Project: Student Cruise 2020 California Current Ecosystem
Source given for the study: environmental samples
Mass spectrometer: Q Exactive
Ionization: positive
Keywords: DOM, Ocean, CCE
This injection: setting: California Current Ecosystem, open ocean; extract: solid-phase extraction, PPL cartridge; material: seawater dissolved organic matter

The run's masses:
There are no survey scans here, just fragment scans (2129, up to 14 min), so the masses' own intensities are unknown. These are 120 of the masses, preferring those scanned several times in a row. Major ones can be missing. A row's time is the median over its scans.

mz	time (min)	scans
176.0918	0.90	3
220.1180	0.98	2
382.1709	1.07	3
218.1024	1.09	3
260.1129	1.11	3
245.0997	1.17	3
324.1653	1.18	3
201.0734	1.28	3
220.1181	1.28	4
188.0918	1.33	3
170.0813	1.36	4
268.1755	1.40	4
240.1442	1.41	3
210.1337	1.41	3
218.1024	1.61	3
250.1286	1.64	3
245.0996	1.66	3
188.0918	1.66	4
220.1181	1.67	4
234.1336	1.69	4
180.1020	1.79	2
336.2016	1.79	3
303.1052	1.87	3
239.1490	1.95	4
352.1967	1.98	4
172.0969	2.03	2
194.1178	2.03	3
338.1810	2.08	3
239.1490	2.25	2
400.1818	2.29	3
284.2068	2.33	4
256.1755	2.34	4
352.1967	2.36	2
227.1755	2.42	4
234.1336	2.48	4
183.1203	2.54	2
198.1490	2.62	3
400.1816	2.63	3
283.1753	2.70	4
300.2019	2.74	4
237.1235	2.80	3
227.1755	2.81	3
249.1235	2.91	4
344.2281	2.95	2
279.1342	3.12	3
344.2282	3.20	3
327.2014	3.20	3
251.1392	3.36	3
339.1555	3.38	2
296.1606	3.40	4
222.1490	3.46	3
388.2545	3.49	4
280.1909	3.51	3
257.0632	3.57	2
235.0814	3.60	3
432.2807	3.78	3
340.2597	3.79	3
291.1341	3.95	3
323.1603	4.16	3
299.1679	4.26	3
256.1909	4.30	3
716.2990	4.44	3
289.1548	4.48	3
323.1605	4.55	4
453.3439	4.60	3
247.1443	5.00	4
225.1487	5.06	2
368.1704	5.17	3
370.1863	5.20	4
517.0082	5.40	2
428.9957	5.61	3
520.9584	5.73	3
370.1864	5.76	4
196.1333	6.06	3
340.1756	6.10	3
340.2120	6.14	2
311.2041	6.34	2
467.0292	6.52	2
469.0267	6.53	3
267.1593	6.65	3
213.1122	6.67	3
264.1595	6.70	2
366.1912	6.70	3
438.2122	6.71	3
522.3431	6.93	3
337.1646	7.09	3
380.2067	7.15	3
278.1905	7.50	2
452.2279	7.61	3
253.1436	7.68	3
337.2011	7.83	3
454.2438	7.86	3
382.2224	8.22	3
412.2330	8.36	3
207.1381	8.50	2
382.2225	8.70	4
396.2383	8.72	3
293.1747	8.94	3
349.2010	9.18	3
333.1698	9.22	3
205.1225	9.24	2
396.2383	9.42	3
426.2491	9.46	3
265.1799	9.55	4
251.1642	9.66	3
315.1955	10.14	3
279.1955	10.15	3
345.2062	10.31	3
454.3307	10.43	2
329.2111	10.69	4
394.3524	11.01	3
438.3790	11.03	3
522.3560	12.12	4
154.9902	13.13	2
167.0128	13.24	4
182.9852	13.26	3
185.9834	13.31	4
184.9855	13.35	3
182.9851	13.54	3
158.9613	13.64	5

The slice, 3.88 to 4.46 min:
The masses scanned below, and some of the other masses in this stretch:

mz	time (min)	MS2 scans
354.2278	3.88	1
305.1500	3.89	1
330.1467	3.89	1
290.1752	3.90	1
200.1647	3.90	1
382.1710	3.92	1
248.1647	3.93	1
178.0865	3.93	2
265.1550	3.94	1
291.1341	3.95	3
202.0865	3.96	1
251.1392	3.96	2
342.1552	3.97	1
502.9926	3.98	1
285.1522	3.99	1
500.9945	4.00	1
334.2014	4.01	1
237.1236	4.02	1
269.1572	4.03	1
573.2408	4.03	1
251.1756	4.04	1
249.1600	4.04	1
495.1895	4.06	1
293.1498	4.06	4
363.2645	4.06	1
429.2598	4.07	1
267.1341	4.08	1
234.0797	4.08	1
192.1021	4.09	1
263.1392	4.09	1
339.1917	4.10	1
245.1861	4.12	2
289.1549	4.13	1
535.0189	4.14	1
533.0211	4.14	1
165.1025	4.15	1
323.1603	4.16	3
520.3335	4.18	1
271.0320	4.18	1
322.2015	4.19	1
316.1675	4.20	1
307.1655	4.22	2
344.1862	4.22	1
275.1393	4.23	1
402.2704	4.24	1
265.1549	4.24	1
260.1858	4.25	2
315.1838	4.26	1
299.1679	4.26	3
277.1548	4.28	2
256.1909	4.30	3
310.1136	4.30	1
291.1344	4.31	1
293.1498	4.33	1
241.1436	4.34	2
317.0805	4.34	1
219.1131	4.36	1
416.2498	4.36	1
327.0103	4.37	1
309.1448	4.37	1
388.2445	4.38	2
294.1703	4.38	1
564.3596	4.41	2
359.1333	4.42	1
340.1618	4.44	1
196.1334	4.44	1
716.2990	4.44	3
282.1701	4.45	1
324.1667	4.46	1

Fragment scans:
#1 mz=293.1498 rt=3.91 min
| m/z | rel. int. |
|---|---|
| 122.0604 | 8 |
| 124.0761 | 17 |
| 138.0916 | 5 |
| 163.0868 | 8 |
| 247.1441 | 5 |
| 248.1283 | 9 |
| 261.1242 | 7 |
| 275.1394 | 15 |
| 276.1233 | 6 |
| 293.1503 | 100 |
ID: Composition C15H21N2O4+; not identified further.
Possible structures for C15H20N2O4 [M+H]+ (probability):
- Epiderstatin, CC1CC(C)C(O)=NC1=CC(=O)CC1CC(=O)N=C(O)C1, p=0.06
- Bripiodionen, CC(C)C1OC(=C2C(=O)C(CC(N)=O)N=C2O)C=CC1C, p=0.04
- not listed, p=0.90
Fragment ions:
- 293.1503: precursor
- 276.1233: C15H18NO4+ (NH3 lost)
- 275.1394: C15H19N2O3+ (H2O lost)
- 261.1242: C14H17N2O3+ (CH4O lost)
- 248.1283: C14H18NO3+ (CH3NO lost)
- 247.1441: C14H19N2O2+ (CH2O2 lost)
- 163.0868: C9H11N2O+
- 138.0916: C8H12NO+
- 124.0761: C7H10NO+
- 122.0604: C7H8NO+

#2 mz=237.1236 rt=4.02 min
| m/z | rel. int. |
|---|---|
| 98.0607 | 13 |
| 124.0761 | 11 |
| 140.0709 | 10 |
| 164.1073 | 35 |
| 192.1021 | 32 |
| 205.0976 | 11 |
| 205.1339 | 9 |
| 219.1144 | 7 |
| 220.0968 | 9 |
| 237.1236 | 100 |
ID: Composition C12H17N2O3+; not identified further.
Fragment ions:
- 237.1236: precursor
- 220.0968: C12H14NO3+ (NH3 lost)
- 219.1144: C12H15N2O2+ (H2O lost)
- 205.0976: C11H13N2O2+ (CH4O lost)
- 192.1021: C11H14NO2+ (CH3NO lost)
- 164.1073: C10H14NO+ (C2H3NO2 lost)
- 140.0709: C7H10NO2+ (C5H7NO lost)
- 124.0761: C7H10NO+
- 98.0607: C5H8NO+

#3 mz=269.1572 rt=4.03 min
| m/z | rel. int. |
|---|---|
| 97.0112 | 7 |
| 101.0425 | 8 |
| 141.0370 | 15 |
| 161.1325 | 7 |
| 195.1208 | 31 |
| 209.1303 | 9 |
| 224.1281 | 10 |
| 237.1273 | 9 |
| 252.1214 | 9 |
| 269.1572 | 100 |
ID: Ion formula probably C15H25O2S+.
Fragment ions:
- 269.1572: precursor
- 195.1208: C12H19S+ (C3H6O2 lost)
- 161.1325: C12H17+
- 141.0370: C7H9OS+
- 101.0425: C5H9S+
- 97.0112: C5H5S+

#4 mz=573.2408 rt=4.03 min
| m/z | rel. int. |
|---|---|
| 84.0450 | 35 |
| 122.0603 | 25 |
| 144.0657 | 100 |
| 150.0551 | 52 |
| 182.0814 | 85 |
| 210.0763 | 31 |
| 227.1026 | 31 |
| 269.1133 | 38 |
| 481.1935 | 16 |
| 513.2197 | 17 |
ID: Composition C24H37N4O12+; not identified further. Likely class: Carboxylic acids and derivatives.
Fragment ions:
- 513.2197: C22H33N4O10+ (C2H4O2 lost)
- 481.1935: C21H29N4O9+ (C3H8O3 lost)
- 269.1133: C12H17N2O5+
- 227.1026: C10H15N2O4+
- 210.0763: C10H12NO4+
- 182.0814: C9H12NO3+
- 150.0551: C8H8NO2+
- 144.0657: C6H10NO3+
- 122.0603: C7H8NO+
- 84.0450: C4H6NO+

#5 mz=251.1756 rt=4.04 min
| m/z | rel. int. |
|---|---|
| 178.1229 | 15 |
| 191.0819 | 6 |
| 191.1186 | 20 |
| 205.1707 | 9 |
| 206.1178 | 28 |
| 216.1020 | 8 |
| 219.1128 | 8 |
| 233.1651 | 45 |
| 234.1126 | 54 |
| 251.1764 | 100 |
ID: Likely formula C14H22N2O2 ([M+H]+, ion C14H23N2O2+).
Fragment ions:
- 251.1764: precursor
- 233.1651: C14H21N2O+ (H2O lost)
- 206.1178: C12H16NO2+ (C2H7N lost)
- 205.1707: C13H21N2+ (CH2O2 lost)
- 191.1186: C11H15N2O+ (C3H8O lost)
- 178.1229: C11H16NO+ (C3H7NO lost)

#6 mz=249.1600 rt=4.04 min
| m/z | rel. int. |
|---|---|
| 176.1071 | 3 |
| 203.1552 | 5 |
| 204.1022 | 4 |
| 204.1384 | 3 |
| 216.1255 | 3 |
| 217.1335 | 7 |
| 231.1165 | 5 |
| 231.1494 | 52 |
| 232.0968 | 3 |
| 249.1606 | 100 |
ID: Likely formula C14H20N2O2 ([M+H]+, ion C14H21N2O2+).
Fragment ions:
- 249.1606: precursor
- 231.1494: C14H19N2O+ (H2O lost)
- 217.1335: C13H17N2O+ (CH4O lost)
- 204.1384: C13H18NO+ (CH3NO lost)
- 204.1022: C12H14NO2+ (C2H7N lost)
- 203.1552: C13H19N2+ (CH2O2 lost)
- 176.1071: C11H14NO+ (C3H7NO lost)

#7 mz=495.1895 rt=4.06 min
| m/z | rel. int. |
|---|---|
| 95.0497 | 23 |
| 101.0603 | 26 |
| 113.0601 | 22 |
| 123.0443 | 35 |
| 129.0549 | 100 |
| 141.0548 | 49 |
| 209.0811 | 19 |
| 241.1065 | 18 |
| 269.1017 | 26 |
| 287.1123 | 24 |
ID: Low-mass fragments fit 141.0548 C7H9O3+, 129.0549 C6H9O3+, 123.0443 C7H7O2+, 113.0601 C6H9O2+, 101.0603 C5H9O2+, 95.0497 C6H7O+.

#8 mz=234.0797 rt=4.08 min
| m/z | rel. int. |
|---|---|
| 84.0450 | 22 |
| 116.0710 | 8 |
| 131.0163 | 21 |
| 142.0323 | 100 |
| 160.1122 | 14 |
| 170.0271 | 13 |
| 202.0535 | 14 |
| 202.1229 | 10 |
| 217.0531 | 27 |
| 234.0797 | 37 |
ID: Likely formula C9H15NO4S ([M+H]+, ion C9H16NO4S+). Likely class: Carboxylic acids and derivatives.
Fragment ions:
- 234.0797: precursor
- 217.0531: C9H13O4S+ (NH3 lost)
- 202.0535: C8H12NO3S+ (CH4O lost)
- 170.0271: C7H8NO2S+
- 142.0323: C6H8NOS+ (C3H8O3 lost)
- 131.0163: C5H7O2S+
- 116.0710: C5H10NO2+
- 84.0450: C4H6NO+

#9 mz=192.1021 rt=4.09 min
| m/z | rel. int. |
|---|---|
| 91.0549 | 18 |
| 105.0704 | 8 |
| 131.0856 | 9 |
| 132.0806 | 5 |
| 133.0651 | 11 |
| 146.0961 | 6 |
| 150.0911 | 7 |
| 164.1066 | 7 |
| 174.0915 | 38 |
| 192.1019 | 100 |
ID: Composition C11H14NO2+; not identified further.
Fragment ions:
- 192.1019: precursor
- 174.0915: C11H12NO+ (H2O lost)
- 164.1066: C10H14NO+ (CO lost)
- 150.0911: C9H12NO+ (C2H2O lost)
- 146.0961: C10H12N+ (CH2O2 lost)
- 133.0651: C9H9O+ (C2H5NO lost)
- 132.0806: C9H10N+ (C2H4O2 lost)
- 131.0856: C10H11+ (CH3NO2 lost)
- 105.0704: C8H9+ (C3H5NO2 lost)
- 91.0549: C7H7+

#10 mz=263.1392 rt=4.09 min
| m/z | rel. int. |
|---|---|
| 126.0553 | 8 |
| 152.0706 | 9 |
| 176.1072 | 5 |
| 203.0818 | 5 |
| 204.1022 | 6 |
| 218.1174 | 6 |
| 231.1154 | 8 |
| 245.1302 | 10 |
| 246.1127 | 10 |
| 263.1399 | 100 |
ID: Composition C14H19N2O3+; not identified further.
Fragment ions:
- 263.1399: precursor
- 246.1127: C14H16NO3+ (NH3 lost)
- 245.1302: C14H17N2O2+ (H2O lost)
- 218.1174: C13H16NO2+ (CH3NO lost)
- 204.1022: C12H14NO2+ (C2H5NO lost)
- 203.0818: C11H11N2O2+ (C3H8O lost)
- 176.1072: C11H14NO+ (C3H5NO2 lost)
- 152.0706: C8H10NO2+
- 126.0553: C6H8NO2+

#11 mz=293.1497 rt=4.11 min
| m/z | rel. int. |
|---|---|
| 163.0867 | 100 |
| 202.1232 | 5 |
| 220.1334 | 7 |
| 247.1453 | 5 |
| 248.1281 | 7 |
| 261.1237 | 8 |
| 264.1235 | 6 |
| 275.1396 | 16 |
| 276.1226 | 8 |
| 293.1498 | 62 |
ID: Likely formula C15H20N2O4 ([M+H]+, ion C15H21N2O4+).
Possible structures for C15H20N2O4 [M+H]+ (probability):
- Epiderstatin, CC1CC(C)C(O)=NC1=CC(=O)CC1CC(=O)N=C(O)C1, p=0.16
- CC1(C)CC(=O)C(C(=N)CC2CC(=O)NC(=O)C2)=C(O)C1, p=0.05
- not listed, p=0.79
Fragment ions:
- 293.1498: precursor
- 275.1396: C15H19N2O3+ (H2O lost)
- 264.1235: C14H18NO4+ (CH3N lost)
- 261.1237: C14H17N2O3+ (CH4O lost)
- 248.1281: C14H18NO3+ (CH3NO lost)
- 247.1453: C14H19N2O2+ (CH2O2 lost)
- 220.1334: C13H18NO2+ (C2H3NO2 lost)
- 202.1232: C13H16NO+ (C2H5NO3 lost)
- 163.0867: C9H11N2O+

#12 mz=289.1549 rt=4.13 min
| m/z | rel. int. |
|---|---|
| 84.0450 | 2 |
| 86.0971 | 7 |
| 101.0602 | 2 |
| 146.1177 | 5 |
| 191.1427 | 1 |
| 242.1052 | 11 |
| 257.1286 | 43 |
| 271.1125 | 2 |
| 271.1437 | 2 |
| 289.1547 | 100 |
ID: Composition C16H21N2O3+; not identified further.
Fragment ions:
- 289.1547: precursor
- 257.1286: C15H17N2O2+ (CH4O lost)
- 242.1052: C14H14N2O2+•
- 146.1177: C7H16NO2+
- 86.0971: C5H12N+
- 84.0450: C4H6NO+

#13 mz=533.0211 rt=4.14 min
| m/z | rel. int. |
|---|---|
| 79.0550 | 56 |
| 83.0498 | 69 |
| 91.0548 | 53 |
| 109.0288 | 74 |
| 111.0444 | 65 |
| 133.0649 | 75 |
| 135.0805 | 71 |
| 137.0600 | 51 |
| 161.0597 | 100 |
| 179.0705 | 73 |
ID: Low-mass fragments fit 135.0805 C9H11O+, 133.0649 C9H9O+, 111.0444 C6H7O2+, 109.0288 C6H5O2+, 91.0548 C7H7+, 83.0498 C5H7O+, 79.0550 C6H7+.

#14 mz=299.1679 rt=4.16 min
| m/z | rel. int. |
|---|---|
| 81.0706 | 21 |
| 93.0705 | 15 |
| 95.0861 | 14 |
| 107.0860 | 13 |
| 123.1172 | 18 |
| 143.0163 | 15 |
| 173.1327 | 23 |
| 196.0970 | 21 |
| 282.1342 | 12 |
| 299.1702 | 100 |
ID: Ion formula probably C16H27O3S+.
Fragment ions:
- 299.1702: precursor
- 173.1327: C13H17+
- 143.0163: C6H7O2S+
- 123.1172: C9H15+
- 107.0860: C8H11+
- 95.0861: C7H11+
- 93.0705: C7H9+
- 81.0706: C6H9+

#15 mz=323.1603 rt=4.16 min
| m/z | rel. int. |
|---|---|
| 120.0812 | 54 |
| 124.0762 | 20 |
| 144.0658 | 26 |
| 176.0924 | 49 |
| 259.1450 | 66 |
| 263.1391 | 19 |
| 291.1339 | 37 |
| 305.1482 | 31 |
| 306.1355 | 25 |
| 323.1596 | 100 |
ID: Likely formula C16H22N2O5 ([M+H]+, ion C16H23N2O5+). Likely class: Carboxylic acids and derivatives.
Fragment ions:
- 323.1596: precursor
- 306.1355: C16H20NO5+ (NH3 lost)
- 291.1339: C15H19N2O4+ (CH4O lost)
- 263.1391: C14H19N2O3+ (C2H4O2 lost)
- 259.1450: C15H19N2O2+ (CH2O2 + H2O lost)
- 176.0924: C7H14NO4+
- 144.0658: C6H10NO3+
- 124.0762: C7H10NO+
- 120.0812: C8H10N+

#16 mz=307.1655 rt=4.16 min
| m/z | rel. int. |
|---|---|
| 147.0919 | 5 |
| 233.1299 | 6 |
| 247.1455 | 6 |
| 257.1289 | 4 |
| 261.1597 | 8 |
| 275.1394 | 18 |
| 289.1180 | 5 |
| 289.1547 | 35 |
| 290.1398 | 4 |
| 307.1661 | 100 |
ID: Composition C16H23N2O4+; not identified further.
Fragment ions:
- 307.1661: precursor
- 290.1398: C16H20NO4+ (NH3 lost)
- 289.1547: C16H21N2O3+ (H2O lost)
- 275.1394: C15H19N2O3+ (CH4O lost)
- 261.1597: C15H21N2O2+ (CH2O2 lost)
- 257.1289: C15H17N2O2+
- 247.1455: C14H19N2O2+ (C2H4O2 lost)
- 233.1299: C13H17N2O2+ (C3H6O2 lost)
- 147.0919: C9H11N2+

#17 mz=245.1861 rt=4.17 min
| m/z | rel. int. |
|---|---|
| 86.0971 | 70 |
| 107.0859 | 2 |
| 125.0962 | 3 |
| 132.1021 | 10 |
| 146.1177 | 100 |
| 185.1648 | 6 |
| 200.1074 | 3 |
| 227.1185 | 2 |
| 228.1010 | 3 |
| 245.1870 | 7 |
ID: Likely formula C12H24N2O3 ([M+H]+, ion C12H25N2O3+). Likely class: Carboxylic acids and derivatives.
Possible structures for C12H24N2O3 [M+H]+ (probability):
- COC(=O)C(CC(C)C)NC(=O)C(N)C(C)C, p=0.12
- not listed, p=0.88
Fragment ions:
- 245.1870: precursor
- 185.1648: C10H21N2O+ (C2H4O2 lost)
- 146.1177: C7H16NO2+ (C5H9NO lost)
- 132.1021: C6H14NO2+
- 86.0971: C5H12N+

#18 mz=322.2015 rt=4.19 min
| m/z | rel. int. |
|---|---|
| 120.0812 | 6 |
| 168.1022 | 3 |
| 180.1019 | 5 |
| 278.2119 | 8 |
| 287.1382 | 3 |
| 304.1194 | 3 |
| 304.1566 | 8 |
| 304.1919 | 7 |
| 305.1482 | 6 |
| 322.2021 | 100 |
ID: Composition C18H28NO4+; not identified further.
Fragment ions:
- 322.2021: precursor
- 304.1919: C18H26NO3+ (H2O lost)
- 278.2119: C17H28NO2+ (CO2 lost)
- 180.1019: C10H14NO2+
- 168.1022: C9H14NO2+
- 120.0812: C8H10N+

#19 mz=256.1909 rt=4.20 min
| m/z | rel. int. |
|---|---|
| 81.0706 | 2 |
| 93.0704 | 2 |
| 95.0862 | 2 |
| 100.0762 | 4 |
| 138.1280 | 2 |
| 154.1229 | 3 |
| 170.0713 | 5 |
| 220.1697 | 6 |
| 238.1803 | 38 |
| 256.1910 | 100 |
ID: Composition C14H26NO3+; not identified further.
Fragment ions:
- 256.1910: precursor
- 238.1803: C14H24NO2+ (H2O lost)
- 220.1697: C14H22NO+ (2 H2O lost)
- 154.1229: C9H16NO+
- 138.1280: C9H16N+
- 100.0762: C5H10NO+
- 95.0862: C7H11+
- 93.0704: C7H9+
- 81.0706: C6H9+

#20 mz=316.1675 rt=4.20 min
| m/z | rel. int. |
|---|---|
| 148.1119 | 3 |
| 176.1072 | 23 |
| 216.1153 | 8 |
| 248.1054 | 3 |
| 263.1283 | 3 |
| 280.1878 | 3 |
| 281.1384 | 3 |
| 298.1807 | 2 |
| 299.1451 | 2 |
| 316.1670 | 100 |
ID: Neutral losses: C5H8 to 248.1054.

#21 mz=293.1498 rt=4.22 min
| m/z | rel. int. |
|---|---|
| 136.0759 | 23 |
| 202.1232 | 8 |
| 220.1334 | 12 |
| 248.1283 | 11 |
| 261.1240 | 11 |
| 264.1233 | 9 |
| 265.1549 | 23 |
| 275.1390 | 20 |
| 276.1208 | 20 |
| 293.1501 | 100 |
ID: Likely formula C15H20N2O4 ([M+H]+, ion C15H21N2O4+).
Possible structures for C15H20N2O4 [M+H]+ (probability):
- Epiderstatin, CC1CC(C)C(O)=NC1=CC(=O)CC1CC(=O)N=C(O)C1, p=0.26
- Bripiodionen, CC(C)C1OC(=C2C(=O)C(CC(N)=O)N=C2O)C=CC1C, p=0.13
- CC1(C)CC(=O)C(C(=N)CC2CC(=O)NC(=O)C2)=C(O)C1, p=0.07
- CC1CC(C)C(O)=C(C(=N)CC2CC(=O)NC(=O)C2)C1=O, p=0.06
- not listed, p=0.48
Fragment ions:
- 293.1501: precursor
- 275.1390: C15H19N2O3+ (H2O lost)
- 265.1549: C14H21N2O3+ (CO lost)
- 264.1233: C14H18NO4+ (CH3N lost)
- 261.1240: C14H17N2O3+ (CH4O lost)
- 248.1283: C14H18NO3+ (CH3NO lost)
- 220.1334: C13H18NO2+ (C2H3NO2 lost)
- 202.1232: C13H16NO+ (C2H5NO3 lost)
- 136.0759: C8H10NO+

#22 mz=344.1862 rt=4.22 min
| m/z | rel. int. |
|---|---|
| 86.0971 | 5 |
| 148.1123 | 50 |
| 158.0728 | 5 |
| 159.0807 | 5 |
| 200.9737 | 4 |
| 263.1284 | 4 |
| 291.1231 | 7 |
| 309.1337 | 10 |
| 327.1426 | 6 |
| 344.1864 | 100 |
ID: Ion formula probably C20H26NO4+. A better scan would help confirm this.
Fragment ions:
- 344.1864: precursor
- 263.1284: C15H19O4+ (C5H7N lost)
- 159.0807: C11H11O+
- 148.1123: C10H14N+
- 86.0971: C5H12N+

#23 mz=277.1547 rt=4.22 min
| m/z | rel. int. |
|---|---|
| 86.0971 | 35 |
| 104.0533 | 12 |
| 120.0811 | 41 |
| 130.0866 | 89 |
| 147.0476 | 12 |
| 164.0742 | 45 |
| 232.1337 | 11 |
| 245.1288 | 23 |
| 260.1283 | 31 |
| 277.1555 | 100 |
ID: Likely formula C15H20N2O3 ([M+H]+, ion C15H21N2O3+).
Fragment ions:
- 277.1555: precursor
- 260.1283: C15H18NO3+ (NH3 lost)
- 245.1288: C14H17N2O2+ (CH4O lost)
- 232.1337: C14H18NO2+ (CH3NO lost)
- 130.0866: C6H12NO2+
- 120.0811: C8H10N+
- 86.0971: C5H12N+

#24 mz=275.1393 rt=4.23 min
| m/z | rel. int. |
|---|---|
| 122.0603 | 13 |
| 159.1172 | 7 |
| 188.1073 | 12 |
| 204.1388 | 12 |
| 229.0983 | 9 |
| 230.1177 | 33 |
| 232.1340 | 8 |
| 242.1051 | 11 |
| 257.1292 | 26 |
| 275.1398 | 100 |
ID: Composition C15H19N2O3+; not identified further.
Fragment ions:
- 275.1398: precursor
- 257.1292: C15H17N2O2+ (H2O lost)
- 242.1051: C14H14N2O2+•
- 232.1340: C14H18NO2+ (HNCO lost)
- 230.1177: C14H16NO2+ (CH3NO lost)
- 229.0983: C13H13N2O2+ (C2H6O lost)
- 204.1388: C13H18NO+ (C2HNO2 lost)
- 188.1073: C12H14NO+ (C3H5NO2 lost)
- 159.1172: C12H15+
- 122.0603: C7H8NO+

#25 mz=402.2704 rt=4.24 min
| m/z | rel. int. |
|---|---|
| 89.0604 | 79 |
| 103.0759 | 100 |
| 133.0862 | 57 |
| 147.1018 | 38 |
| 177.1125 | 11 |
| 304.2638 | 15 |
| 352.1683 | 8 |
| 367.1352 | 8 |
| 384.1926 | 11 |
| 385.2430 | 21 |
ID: [M+NH4]+ of C17H36O9, probably COCCOCCOCCOCCOCCOCCOCCOCCO. Likely class: Organooxygen compounds.
Possible structures for C17H36O9 [M+NH4]+ (probability):
- COCCOCCOCCOCCOCCOCCOCCOCCO, p=0.74
- not listed, p=0.26
Fragment ions:
- 177.1125: C8H17O4+
- 147.1018: C7H15O3+
- 103.0759: C5H11O2+
- 89.0604: C4H9O2+

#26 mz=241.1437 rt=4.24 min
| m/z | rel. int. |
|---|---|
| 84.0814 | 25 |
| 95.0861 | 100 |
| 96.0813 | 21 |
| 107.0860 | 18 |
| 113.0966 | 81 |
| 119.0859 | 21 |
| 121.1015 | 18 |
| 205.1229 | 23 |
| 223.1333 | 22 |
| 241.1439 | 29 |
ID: Level 4: C13H20O4 | [M+H]+.
Fragment ions:
- 241.1439: precursor
- 223.1333: C13H19O3+ (H2O lost)
- 205.1229: C13H17O2+ (2 H2O lost)
- 121.1015: C9H13+
- 119.0859: C9H11+
- 113.0966: C7H13O+
- 107.0860: C8H11+
- 95.0861: C7H11+

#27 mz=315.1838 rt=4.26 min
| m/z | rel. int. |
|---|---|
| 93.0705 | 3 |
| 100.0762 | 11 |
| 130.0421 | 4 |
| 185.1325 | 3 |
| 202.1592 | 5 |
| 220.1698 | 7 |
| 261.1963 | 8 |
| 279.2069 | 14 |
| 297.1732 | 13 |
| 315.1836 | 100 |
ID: Neutral losses: H2O to 297.1732, HCl to 279.2069. Low-mass fragments fit 100.0762 C5H10NO+, 93.0705 C7H9+. Formula candidates: C16H28ClN2O2+ 0.09.

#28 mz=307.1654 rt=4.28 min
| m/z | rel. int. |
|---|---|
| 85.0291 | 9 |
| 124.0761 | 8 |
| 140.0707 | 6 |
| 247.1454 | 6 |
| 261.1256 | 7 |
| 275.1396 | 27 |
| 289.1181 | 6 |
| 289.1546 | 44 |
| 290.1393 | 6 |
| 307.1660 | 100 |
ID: Composition C16H23N2O4+; not identified further.
Fragment ions:
- 307.1660: precursor
- 290.1393: C16H20NO4+ (NH3 lost)
- 275.1396: C15H19N2O3+ (CH4O lost)
- 247.1454: C14H19N2O2+ (C2H4O2 lost)
- 140.0707: C7H10NO2+
- 124.0761: C7H10NO+
- 85.0291: C4H5O2+

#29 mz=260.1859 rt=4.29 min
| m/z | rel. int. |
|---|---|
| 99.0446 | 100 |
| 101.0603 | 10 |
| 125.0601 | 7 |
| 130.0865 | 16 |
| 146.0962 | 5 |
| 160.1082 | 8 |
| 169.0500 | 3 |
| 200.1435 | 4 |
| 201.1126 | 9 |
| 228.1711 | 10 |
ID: Composition C13H26NO4+; not identified further.
Fragment ions:
- 201.1126: C10H17O4+ (C3H9N lost)
- 146.0962: C10H12N+
- 130.0865: C6H12NO2+
- 125.0601: C7H9O2+
- 101.0603: C5H9O2+
- 99.0446: C5H7O2+

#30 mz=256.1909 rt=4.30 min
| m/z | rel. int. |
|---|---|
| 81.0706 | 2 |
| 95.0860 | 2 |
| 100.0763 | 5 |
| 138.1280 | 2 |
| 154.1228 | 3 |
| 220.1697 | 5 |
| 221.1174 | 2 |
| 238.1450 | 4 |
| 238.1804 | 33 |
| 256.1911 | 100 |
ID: Composition C14H26NO3+; not identified further.
Fragment ions:
- 256.1911: precursor
- 238.1804: C14H24NO2+ (H2O lost)
- 220.1697: C14H22NO+ (2 H2O lost)
- 154.1228: C9H16NO+
- 138.1280: C9H16N+
- 100.0763: C5H10NO+
- 95.0860: C7H11+
- 81.0706: C6H9+

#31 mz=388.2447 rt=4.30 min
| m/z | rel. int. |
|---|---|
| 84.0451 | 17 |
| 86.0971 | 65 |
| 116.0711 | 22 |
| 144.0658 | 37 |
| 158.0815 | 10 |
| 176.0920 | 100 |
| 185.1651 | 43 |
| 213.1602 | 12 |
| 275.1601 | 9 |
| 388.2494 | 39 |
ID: Likely formula C18H33N3O6 ([M+H]+, ion C18H34N3O6+). Likely class: Polypeptides.
Fragment ions:
- 388.2494: precursor
- 213.1602: C11H21N2O2+
- 185.1651: C10H21N2O+
- 176.0920: C7H14NO4+
- 158.0815: C7H12NO3+
- 144.0658: C6H10NO3+
- 116.0711: C5H10NO2+
- 86.0971: C5H12N+
- 84.0451: C4H6NO+

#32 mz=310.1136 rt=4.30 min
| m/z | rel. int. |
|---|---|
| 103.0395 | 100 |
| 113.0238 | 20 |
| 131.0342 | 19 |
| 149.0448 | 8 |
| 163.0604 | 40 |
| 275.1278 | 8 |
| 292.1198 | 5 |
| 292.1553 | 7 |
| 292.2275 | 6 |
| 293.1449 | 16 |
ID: Likely formula C11H16O9 ([M+NH4]+, ion C11H20NO9+).
Fragment ions:
- 163.0604: C6H11O5+
- 149.0448: C5H9O5+
- 131.0342: C5H7O4+
- 113.0238: C5H5O3+
- 103.0395: C4H7O3+

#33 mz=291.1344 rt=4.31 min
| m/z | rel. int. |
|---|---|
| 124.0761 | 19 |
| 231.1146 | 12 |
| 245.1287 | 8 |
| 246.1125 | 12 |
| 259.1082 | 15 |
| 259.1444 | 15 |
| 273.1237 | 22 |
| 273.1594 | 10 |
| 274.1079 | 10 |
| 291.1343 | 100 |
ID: Composition C15H19N2O4+; not identified further.
Fragment ions:
- 291.1343: precursor
- 274.1079: C15H16NO4+ (NH3 lost)
- 273.1237: C15H17N2O3+ (H2O lost)
- 259.1082: C14H15N2O3+ (CH4O lost)
- 246.1125: C14H16NO3+ (CH3NO lost)
- 245.1287: C14H17N2O2+ (CH2O2 lost)
- 124.0761: C7H10NO+

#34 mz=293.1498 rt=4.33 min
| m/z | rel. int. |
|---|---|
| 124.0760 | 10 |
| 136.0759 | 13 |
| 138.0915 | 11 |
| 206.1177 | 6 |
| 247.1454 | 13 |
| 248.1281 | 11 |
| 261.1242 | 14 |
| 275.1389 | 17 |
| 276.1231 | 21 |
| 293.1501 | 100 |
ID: Composition C15H21N2O4+; not identified further.
Possible structures for C15H20N2O4 [M+H]+ (probability):
- Epiderstatin, CC1CC(C)C(O)=NC1=CC(=O)CC1CC(=O)N=C(O)C1, p=0.42
- CC1CC(C)C(O)=C(C(=N)CC2CC(=O)NC(=O)C2)C1=O, p=0.16
- CC1(C)CC(=O)C(C(=N)CC2CC(=O)NC(=O)C2)=C(O)C1, p=0.09
- Bripiodionen, CC(C)C1OC(=C2C(=O)C(CC(N)=O)N=C2O)C=CC1C, p=0.06
- not listed, p=0.27
Fragment ions:
- 293.1501: precursor
- 276.1231: C15H18NO4+ (NH3 lost)
- 261.1242: C14H17N2O3+ (CH4O lost)
- 248.1281: C14H18NO3+ (CH3NO lost)
- 247.1454: C14H19N2O2+ (CH2O2 lost)
- 206.1177: C12H16NO2+ (C3H5NO2 lost)
- 138.0915: C8H12NO+
- 136.0759: C8H10NO+
- 124.0760: C7H10NO+

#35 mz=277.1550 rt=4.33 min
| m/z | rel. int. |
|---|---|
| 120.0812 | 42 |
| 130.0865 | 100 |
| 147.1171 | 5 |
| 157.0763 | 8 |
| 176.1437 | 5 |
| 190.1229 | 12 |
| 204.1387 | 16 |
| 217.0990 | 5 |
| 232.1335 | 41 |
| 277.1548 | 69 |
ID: Ion formula probably C15H21N2O3+.
Fragment ions:
- 277.1548: precursor
- 232.1335: C14H18NO2+ (CH3NO lost)
- 204.1387: C13H18NO+ (C2H3NO2 lost)
- 190.1229: C12H16NO+ (C3H5NO2 lost)
- 176.1437: C12H18N+
- 157.0763: C10H9N2+
- 147.1171: C11H15+
- 130.0865: C6H12NO2+
- 120.0812: C8H10N+

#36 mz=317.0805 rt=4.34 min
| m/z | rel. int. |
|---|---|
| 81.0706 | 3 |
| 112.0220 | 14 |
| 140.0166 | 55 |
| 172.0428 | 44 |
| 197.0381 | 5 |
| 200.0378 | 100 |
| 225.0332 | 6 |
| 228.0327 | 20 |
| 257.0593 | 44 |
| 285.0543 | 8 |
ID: Likely formula C12H16N2O6S ([M+H]+, ion C12H17N2O6S+). Likely class: Carboxylic acids and derivatives.
Possible structures for C12H16N2O6S [M+H]+ (probability):
- COC(=O)CNC(=O)C1CSC2(C(=O)OC)CCC(=O)N12 (in silico), p=0.11
- not listed, p=0.89
Fragment ions:
- 285.0543: C11H13N2O5S+ (CH4O lost)
- 257.0593: C10H13N2O4S+ (C2H4O2 lost)
- 228.0327: C9H10NO4S+ (C3H7NO2 lost)
- 225.0332: C9H9N2O3S+ (C3H8O3 lost)
- 200.0378: C8H10NO3S+
- 197.0381: C8H9N2O2S+
- 172.0428: C7H10NO2S+
- 140.0166: C6H6NOS+
- 112.0220: C5H6NS+

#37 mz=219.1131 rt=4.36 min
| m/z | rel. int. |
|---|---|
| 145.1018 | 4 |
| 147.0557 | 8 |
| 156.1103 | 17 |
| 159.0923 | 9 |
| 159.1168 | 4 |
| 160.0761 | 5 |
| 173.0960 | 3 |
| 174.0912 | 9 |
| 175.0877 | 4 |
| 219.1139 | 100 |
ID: Ion formula probably C12H15N2O2+.
Fragment ions:
- 219.1139: precursor
- 175.0877: C10H11N2O+ (C2H4O lost)
- 174.0912: C11H12NO+ (CH3NO lost)
- 160.0761: C10H10NO+ (C2H5NO lost)
- 159.0923: C10H11N2+ (C2H4O2 lost)
- 147.0557: C8H7N2O+ (C4H8O lost)

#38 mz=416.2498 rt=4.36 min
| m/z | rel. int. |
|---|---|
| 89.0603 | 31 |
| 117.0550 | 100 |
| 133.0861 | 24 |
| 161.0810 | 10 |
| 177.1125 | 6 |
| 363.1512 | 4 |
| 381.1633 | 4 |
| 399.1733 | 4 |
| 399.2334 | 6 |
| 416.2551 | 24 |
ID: [M+NH4]+ of C17H34O10; a weak lead is COC(=O)COCCOCCOCCOCCOCCOCCOCCO or something close to it. Likely class: Carboxylic acids and derivatives.
Possible structures for C17H34O10 [M+NH4]+ (probability):
- COC(=O)COCCOCCOCCOCCOCCOCCOCCO, p=0.38
- not listed, p=0.62
Fragment ions:
- 416.2551: precursor
- 177.1125: C8H17O4+
- 161.0810: C7H13O4+
- 117.0550: C5H9O3+
- 89.0603: C4H9O2+

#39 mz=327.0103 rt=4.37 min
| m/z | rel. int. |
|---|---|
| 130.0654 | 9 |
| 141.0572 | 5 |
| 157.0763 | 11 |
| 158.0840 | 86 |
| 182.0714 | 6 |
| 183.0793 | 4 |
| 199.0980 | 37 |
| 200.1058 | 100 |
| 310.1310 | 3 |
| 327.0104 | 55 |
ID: Not annotated.

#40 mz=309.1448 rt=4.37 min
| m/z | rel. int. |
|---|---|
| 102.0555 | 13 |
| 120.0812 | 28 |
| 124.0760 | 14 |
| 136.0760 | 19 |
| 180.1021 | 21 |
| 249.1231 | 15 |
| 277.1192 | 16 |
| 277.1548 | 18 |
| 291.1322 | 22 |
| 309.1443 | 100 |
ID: [M+H]+ of C15H20N2O5; a weak lead is COC(=O)CC(N)C(=O)NC(Cc1ccccc1)C(=O)OC or something close to it. Likely class: Carboxylic acids and derivatives.
Possible structures for C15H20N2O5 [M+H]+ (probability):
- COC(=O)CC(N)C(=O)NC(Cc1ccccc1)C(=O)OC, p=0.27
- not listed, p=0.73
Fragment ions:
- 309.1443: precursor
- 277.1192: C14H17N2O4+ (CH4O lost)
- 180.1021: C10H14NO2+
- 136.0760: C8H10NO+
- 124.0760: C7H10NO+
- 120.0812: C8H10N+
- 102.0555: C4H8NO2+

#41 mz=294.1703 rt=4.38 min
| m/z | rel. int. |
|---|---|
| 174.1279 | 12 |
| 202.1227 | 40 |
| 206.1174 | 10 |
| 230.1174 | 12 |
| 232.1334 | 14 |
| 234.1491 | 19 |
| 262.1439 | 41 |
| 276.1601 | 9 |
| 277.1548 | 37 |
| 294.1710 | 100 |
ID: Composition C16H24NO4+; not identified further.
Fragment ions:
- 294.1710: precursor
- 276.1601: C16H22NO3+ (H2O lost)
- 262.1439: C15H20NO3+ (CH4O lost)
- 234.1491: C14H20NO2+ (C2H4O2 lost)
- 232.1334: C14H18NO2+ (C2H6O2 lost)
- 230.1174: C14H16NO2+
- 206.1174: C12H16NO2+ (C4H8O2 lost)
- 202.1227: C13H16NO+ (C3H8O3 lost)
- 174.1279: C12H16N+

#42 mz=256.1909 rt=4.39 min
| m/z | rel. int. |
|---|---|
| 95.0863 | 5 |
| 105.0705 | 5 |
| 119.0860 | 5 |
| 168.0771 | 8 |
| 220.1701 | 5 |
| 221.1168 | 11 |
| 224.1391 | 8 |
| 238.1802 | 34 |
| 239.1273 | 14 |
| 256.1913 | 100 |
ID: Ion formula probably C14H26NO3+.
Fragment ions:
- 256.1913: precursor
- 238.1802: C14H24NO2+ (H2O lost)
- 220.1701: C14H22NO+ (2 H2O lost)
- 119.0860: C9H11+
- 105.0705: C8H9+
- 95.0863: C7H11+

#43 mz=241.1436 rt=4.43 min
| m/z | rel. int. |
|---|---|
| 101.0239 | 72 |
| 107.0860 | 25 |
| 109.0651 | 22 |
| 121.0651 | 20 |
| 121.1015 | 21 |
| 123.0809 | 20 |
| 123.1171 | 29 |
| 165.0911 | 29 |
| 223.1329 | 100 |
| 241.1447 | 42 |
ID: Best formula C13H20O4 as [M+H]+; not identified further.
Fragment ions:
- 241.1447: precursor
- 223.1329: C13H19O3+ (H2O lost)
- 165.0911: C10H13O2+ (C3H8O2 lost)
- 123.1171: C9H15+
- 123.0809: C8H11O+
- 121.1015: C9H13+
- 121.0651: C8H9O+
- 109.0651: C7H9O+
- 107.0860: C8H11+
- 101.0239: C4H5O3+

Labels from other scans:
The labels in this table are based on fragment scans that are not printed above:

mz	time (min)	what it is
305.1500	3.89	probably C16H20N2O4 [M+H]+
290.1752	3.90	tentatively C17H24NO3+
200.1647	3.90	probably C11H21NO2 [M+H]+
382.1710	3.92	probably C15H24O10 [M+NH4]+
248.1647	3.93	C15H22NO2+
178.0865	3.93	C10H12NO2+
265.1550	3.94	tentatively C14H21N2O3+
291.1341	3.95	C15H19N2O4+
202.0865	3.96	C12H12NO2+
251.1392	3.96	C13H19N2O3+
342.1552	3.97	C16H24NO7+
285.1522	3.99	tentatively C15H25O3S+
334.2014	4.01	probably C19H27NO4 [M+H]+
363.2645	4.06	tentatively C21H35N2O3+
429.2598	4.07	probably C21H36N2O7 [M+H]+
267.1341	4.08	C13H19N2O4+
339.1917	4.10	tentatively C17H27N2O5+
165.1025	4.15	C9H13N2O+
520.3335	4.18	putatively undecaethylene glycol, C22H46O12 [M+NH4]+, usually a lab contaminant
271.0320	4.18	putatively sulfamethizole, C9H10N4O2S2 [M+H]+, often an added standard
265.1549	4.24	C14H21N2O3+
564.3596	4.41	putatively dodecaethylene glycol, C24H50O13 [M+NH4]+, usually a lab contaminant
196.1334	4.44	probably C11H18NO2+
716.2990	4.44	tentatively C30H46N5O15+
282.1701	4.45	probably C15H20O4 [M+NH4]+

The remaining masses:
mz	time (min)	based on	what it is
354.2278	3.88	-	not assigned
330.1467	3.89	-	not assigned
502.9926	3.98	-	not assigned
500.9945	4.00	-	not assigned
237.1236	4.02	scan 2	C12H17N2O3+
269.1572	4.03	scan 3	tentatively C15H25O2S+
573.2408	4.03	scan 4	C24H37N4O12+
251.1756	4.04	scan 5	probably C14H22N2O2 [M+H]+
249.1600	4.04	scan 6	probably C14H20N2O2 [M+H]+
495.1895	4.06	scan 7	not assigned
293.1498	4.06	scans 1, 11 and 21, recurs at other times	probably C15H20N2O4 [M+H]+ (perhaps background, or a peak's tail)
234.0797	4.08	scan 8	probably C9H15NO4S [M+H]+
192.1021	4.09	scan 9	C11H14NO2+
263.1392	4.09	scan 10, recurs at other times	C14H19N2O3+ (perhaps background, or a peak's tail)
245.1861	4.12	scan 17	probably C12H24N2O3 [M+H]+
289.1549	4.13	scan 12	C16H21N2O3+
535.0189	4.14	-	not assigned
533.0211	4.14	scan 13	not assigned
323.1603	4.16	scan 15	probably C16H22N2O5 [M+H]+
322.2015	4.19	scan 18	C18H28NO4+
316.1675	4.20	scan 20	not assigned
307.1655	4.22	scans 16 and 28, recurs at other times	C16H23N2O4+ (perhaps background, or a peak's tail)
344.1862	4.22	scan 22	tentatively C20H26NO4+
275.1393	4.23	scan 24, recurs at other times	C15H19N2O3+ (perhaps background, or a peak's tail)
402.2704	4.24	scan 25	likely COCCOCCOCCOCCOCCOCCOCCOCCO, C17H36O9 [M+NH4]+, usually a lab contaminant
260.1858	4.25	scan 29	C13H26NO4+
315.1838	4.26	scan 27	not assigned
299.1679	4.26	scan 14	tentatively C16H27O3S+
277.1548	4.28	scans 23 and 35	probably C15H20N2O3 [M+H]+
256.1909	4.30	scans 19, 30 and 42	C14H26NO3+
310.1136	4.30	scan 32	probably C11H16O9 [M+NH4]+
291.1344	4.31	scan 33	C15H19N2O4+
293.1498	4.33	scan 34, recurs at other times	C15H21N2O4+ (perhaps background, or a peak's tail)
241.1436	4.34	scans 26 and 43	probably C13H20O4 [M+H]+
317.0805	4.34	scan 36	probably C12H16N2O6S [M+H]+
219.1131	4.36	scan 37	tentatively C12H15N2O2+
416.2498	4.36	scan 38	tentatively COC(=O)COCCOCCOCCOCCOCCOCCOCCO or an isomer, C17H34O10 [M+NH4]+, usually a lab contaminant
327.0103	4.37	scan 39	not assigned
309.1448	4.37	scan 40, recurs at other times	tentatively COC(=O)CC(N)C(=O)NC(Cc1ccccc1)C(=O)OC or an isomer, C15H20N2O5 [M+H]+ (perhaps background, or a peak's tail)
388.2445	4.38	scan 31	probably C18H33N3O6 [M+H]+
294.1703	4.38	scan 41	C16H24NO4+
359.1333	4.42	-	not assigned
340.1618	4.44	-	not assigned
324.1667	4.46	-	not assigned